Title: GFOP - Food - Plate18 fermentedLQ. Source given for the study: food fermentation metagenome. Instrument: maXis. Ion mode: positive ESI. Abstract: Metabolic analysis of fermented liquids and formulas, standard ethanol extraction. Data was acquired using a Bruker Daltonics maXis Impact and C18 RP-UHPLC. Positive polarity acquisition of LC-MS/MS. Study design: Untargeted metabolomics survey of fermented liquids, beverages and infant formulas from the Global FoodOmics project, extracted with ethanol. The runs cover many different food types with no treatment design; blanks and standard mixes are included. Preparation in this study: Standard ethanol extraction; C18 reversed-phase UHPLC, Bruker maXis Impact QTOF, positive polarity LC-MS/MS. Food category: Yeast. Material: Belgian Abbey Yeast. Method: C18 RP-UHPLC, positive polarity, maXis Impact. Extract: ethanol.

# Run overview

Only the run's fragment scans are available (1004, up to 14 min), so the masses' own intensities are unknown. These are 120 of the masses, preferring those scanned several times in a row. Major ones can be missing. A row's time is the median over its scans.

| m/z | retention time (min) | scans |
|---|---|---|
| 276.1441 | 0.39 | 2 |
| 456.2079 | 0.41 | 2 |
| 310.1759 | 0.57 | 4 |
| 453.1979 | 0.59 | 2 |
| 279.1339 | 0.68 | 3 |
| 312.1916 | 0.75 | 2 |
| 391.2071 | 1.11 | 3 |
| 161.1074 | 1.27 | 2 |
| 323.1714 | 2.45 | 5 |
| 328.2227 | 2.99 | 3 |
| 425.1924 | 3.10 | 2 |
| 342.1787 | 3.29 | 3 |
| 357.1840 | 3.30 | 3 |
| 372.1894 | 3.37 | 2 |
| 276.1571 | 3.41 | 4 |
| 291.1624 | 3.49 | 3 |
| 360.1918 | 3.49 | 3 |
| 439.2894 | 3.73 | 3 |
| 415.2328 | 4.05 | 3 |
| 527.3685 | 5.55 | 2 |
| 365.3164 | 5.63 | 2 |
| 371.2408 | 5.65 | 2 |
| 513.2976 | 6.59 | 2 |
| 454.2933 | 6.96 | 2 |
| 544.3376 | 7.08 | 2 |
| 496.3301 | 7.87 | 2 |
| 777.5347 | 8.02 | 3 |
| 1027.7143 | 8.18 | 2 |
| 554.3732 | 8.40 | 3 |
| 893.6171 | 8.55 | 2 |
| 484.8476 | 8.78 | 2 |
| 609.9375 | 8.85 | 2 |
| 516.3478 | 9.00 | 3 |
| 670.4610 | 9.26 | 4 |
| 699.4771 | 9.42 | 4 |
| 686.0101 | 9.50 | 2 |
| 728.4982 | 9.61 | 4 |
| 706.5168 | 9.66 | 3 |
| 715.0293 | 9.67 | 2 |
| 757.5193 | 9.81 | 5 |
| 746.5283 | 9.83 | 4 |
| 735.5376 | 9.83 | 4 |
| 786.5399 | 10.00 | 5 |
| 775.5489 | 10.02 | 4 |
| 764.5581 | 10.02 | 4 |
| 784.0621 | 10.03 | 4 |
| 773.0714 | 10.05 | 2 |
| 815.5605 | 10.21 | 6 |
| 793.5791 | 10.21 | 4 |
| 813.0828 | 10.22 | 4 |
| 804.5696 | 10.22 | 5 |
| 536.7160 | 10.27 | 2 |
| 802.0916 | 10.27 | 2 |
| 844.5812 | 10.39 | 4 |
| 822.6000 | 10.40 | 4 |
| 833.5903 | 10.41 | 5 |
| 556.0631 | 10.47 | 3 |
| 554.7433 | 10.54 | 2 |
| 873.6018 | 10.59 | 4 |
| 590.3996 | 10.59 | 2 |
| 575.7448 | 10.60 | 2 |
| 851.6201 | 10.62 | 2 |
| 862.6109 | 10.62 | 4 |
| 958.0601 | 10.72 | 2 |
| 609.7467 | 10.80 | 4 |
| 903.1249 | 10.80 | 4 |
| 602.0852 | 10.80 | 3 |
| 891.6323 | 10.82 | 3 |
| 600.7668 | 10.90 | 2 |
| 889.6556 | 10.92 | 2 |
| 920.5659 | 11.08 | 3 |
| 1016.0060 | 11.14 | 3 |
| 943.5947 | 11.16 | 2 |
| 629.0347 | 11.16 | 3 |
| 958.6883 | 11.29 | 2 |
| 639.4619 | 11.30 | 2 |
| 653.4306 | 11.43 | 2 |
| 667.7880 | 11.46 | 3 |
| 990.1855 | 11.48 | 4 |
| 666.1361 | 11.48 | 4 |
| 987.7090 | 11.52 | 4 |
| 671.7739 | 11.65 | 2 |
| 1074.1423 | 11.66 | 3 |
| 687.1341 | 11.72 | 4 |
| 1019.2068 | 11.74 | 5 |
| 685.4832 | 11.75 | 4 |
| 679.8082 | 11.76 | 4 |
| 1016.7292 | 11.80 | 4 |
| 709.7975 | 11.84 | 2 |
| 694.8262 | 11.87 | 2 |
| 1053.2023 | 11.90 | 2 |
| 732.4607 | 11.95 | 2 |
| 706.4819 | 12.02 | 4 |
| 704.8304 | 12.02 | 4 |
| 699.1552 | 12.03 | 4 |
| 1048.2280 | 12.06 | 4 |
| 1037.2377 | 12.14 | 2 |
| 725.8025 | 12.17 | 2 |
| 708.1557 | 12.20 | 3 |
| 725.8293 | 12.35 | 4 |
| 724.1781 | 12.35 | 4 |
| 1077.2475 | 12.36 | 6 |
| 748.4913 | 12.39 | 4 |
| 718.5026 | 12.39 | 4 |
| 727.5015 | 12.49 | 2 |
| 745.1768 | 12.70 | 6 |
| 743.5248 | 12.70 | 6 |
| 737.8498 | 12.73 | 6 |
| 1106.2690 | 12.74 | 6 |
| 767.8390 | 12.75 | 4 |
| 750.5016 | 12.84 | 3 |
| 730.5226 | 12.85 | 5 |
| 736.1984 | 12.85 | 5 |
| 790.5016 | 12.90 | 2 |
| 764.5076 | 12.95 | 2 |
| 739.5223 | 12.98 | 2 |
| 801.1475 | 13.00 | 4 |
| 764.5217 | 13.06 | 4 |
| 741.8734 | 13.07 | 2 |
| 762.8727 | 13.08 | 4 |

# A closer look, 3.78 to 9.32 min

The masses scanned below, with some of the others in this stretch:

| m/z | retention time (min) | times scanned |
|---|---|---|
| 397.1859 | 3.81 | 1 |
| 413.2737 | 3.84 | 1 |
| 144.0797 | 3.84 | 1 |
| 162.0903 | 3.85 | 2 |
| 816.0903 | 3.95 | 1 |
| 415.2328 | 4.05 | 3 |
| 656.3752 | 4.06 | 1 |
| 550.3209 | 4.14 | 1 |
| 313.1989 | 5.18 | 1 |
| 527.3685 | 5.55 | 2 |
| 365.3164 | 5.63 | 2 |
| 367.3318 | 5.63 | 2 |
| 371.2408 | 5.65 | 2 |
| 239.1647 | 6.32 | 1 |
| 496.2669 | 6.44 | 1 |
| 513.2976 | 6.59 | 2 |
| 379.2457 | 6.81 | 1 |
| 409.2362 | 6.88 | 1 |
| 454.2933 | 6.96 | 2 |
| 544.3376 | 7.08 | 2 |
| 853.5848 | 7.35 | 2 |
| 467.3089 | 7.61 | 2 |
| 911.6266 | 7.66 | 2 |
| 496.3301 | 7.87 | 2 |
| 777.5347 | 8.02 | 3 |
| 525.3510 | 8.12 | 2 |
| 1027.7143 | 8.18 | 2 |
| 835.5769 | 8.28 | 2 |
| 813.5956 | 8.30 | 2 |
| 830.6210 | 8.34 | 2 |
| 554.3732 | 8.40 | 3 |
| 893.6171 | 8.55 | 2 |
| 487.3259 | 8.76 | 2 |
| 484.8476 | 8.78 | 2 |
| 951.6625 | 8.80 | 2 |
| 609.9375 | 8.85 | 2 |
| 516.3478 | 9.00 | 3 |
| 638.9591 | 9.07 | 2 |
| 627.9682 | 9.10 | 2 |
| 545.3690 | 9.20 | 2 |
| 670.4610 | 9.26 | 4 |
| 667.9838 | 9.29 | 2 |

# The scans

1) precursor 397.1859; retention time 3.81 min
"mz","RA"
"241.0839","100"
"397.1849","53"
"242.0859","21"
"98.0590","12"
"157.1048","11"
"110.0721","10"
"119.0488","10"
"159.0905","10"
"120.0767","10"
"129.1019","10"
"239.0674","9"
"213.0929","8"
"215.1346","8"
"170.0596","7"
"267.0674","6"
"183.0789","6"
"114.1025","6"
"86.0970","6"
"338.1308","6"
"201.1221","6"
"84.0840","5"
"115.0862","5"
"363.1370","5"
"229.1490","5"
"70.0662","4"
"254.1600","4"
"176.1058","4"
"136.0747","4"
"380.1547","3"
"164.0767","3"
Low-mass fragments fit 114.1025 C5H12N3+, 86.0970 C5H12N+.

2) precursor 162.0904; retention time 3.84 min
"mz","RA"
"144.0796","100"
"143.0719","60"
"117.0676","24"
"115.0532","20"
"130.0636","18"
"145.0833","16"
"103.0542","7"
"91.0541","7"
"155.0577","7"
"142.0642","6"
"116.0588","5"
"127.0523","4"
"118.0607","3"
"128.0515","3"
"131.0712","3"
Best ion formula, uncertain: C10H12NO+. This ion alone may not settle the call.

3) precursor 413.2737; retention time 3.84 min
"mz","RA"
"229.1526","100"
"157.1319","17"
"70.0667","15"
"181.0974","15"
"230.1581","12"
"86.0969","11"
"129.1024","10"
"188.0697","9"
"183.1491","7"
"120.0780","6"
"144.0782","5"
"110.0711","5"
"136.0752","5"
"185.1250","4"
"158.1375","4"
Low-mass fragments fit 129.1024 C6H13N2O+, 86.0969 C5H12N+.

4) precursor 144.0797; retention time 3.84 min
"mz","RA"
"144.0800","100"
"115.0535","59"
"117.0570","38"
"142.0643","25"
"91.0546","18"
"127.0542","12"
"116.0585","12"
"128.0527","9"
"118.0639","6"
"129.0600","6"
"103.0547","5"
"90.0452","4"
Losses from the precursor: NH3 to 127.0542. Low-mass fragments fit 127.0542 C10H7+, 115.0535 C9H7+, 103.0547 C8H7+, 91.0546 C7H7+.

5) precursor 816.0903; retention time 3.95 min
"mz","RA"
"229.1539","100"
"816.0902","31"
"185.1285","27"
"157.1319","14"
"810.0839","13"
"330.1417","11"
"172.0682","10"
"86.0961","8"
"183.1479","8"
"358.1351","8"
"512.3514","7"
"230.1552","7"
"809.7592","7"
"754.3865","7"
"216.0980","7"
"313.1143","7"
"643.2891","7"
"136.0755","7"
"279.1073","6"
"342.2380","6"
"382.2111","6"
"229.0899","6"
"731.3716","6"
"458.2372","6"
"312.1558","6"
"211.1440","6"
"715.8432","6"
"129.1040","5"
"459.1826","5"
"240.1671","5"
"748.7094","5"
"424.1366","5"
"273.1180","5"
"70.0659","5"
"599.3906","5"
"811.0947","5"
Low-mass fragments fit 86.0961 C5H12N+, 70.0659 C4H8N+.

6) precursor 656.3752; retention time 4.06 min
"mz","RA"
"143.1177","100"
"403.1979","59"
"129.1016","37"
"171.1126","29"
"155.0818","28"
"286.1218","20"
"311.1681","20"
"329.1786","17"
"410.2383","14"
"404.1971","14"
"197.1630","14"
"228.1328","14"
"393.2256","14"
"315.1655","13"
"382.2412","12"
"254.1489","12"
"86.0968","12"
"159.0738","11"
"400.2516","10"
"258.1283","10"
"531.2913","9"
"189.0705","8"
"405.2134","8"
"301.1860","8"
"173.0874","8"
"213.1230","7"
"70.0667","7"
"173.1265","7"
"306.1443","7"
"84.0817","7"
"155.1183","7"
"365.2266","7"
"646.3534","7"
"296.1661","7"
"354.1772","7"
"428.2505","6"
Low-mass fragments fit 155.1183 C8H15N2O+, 155.0818 C7H11N2O2+, 86.0968 C5H12N+.

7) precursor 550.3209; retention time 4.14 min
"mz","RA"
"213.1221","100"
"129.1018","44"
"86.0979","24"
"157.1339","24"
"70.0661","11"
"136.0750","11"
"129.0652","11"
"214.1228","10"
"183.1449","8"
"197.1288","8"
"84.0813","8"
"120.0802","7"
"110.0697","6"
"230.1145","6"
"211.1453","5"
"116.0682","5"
Low-mass fragments fit 157.1339 C8H17N2O+, 129.0652 C5H9N2O2+, 120.0802 C8H10N+, 84.0813 C5H10N+.

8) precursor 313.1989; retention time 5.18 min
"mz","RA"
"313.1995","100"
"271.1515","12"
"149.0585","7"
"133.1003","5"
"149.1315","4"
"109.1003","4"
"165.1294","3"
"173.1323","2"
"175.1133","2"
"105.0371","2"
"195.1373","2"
Losses from the precursor: C3H6 to 271.1515. Low-mass fragments fit 173.1323 C13H17+.

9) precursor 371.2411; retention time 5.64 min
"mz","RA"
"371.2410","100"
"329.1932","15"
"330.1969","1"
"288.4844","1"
C18H36NaO6+; most likely C18H36O6 as [M+Na]+. No structure assigned. Estimated probability 0.96.
Peaks: 329.1932 = C15H30NaO6+ loss of C3H6 | 371.2410 = C18H36NaO6+ (precursor)

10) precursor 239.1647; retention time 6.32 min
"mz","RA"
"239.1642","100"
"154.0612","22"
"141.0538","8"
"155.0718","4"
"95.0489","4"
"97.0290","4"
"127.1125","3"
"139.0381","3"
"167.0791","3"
Low-mass fragments fit 127.1125 C8H15O+, 97.0290 C5H5O2+.

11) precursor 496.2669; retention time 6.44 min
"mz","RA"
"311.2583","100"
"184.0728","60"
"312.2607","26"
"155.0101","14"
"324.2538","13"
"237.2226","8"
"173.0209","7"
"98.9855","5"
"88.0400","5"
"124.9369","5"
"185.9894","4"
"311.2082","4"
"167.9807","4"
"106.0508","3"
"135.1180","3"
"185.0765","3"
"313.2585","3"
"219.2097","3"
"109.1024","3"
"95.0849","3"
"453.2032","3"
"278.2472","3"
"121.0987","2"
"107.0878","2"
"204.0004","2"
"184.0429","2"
Tentatively the lipid LPS 16:1 (C22H42NO9P, [M+H]+). Estimated probability 0.63.
Peaks: 88.0400 = C3H6NO2+ | 155.0101 = C3H8O5P+ | 173.0209 = C3H10O6P+ | 184.0728 = C5H15NO4P+ | 237.2226 = C16H29O+ | 311.2583 = C19H35O3+ loss of C3H8NO6P | 324.2538 = C19H34NO3+ loss of C3H9O6P

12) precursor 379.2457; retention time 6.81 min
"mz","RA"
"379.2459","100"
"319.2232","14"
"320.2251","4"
C20H36NaO5+; most likely C20H36O5 as [M+Na]+. No structure assigned. Estimated probability 0.98.
Possible structures for C20H36O5 [M+Na]+ (probability): 13-acetyloxy-12-hydroxyoctadec-9-enoic acid, CCCCCC(OC(C)=O)C(O)CC=CCCCCCCCC(=O)O: 7% | CCCCCCCCCCCCC(OC(C)=O)C1(O)C(O)C=CC1O: 5% | something else: 88%
Peaks: 319.2232 = C18H32NaO3+ loss of C2H4O2 | 379.2459 = C20H36NaO5+ (precursor)

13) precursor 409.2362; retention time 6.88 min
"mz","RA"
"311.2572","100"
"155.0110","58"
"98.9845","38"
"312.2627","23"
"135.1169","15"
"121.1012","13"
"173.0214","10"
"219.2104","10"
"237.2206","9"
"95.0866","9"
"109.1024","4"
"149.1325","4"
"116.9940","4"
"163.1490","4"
Tentatively the lipid LPA 16:1 (C19H37O7P, [M+H]+). Estimated probability 0.55.
Peaks: 98.9845 = H4O4P+ | 121.1012 = C9H13+ | 135.1169 = C10H15+ | 149.1325 = C11H17+ | 155.0110 = C3H8O5P+ | 173.0214 = C3H10O6P+ | 219.2104 = C16H27+ | 237.2206 = C16H29O+ loss of C3H9O6P | 311.2572 = C19H35O3+ loss of H3PO4

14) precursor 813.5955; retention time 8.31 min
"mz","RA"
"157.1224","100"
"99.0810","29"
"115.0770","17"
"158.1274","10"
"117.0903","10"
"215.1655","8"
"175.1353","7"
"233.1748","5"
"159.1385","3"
Low-mass fragments fit 157.1224 C9H17O2+, 99.0810 C6H11O+.

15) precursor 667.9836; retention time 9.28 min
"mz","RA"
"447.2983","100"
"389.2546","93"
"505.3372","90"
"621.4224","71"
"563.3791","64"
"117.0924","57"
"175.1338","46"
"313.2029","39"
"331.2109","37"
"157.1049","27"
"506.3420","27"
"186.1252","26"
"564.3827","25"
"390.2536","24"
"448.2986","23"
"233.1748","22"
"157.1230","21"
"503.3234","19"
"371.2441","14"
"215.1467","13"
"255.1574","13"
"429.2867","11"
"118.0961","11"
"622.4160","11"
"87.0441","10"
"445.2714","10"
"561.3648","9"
Low-mass fragments fit 157.1230 C9H17O2+, 87.0441 C4H7O2+.

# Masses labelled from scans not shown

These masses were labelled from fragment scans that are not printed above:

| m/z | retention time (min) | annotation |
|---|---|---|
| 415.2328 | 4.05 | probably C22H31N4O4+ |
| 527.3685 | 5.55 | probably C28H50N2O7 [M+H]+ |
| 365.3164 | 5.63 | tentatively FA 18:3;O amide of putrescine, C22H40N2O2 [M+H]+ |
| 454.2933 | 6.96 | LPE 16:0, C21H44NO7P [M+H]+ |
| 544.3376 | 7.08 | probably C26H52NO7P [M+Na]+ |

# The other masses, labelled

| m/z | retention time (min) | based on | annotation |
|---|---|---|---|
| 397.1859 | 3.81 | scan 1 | no label |
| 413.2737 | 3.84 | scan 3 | no label |
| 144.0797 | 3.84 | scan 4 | no label |
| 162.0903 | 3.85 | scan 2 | tentatively C10H12NO+ |
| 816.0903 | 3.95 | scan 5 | no label |
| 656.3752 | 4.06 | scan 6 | no label |
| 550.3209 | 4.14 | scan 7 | no label |
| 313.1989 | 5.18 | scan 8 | no label |
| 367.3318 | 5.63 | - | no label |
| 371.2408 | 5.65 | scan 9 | probably C18H36O6 [M+Na]+ |
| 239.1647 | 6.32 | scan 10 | no label |
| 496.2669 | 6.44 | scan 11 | tentatively LPS 16:1, C22H42NO9P [M+H]+ |
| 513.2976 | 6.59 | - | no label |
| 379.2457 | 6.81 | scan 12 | probably C20H36O5 [M+Na]+ |
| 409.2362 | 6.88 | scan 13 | tentatively LPA 16:1, C19H37O7P [M+H]+ |
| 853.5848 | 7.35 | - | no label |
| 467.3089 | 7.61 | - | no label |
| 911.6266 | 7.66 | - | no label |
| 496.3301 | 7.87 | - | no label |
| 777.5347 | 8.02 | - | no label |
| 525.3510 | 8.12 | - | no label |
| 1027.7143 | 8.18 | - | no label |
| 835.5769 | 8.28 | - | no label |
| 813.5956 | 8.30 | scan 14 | no label |
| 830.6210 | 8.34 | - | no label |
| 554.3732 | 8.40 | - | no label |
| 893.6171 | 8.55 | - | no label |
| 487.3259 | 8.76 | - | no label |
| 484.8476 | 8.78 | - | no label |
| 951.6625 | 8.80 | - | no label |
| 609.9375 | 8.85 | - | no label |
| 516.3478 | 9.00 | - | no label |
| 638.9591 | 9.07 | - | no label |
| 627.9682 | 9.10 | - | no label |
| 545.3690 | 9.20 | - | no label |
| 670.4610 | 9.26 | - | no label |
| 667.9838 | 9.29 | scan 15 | no label |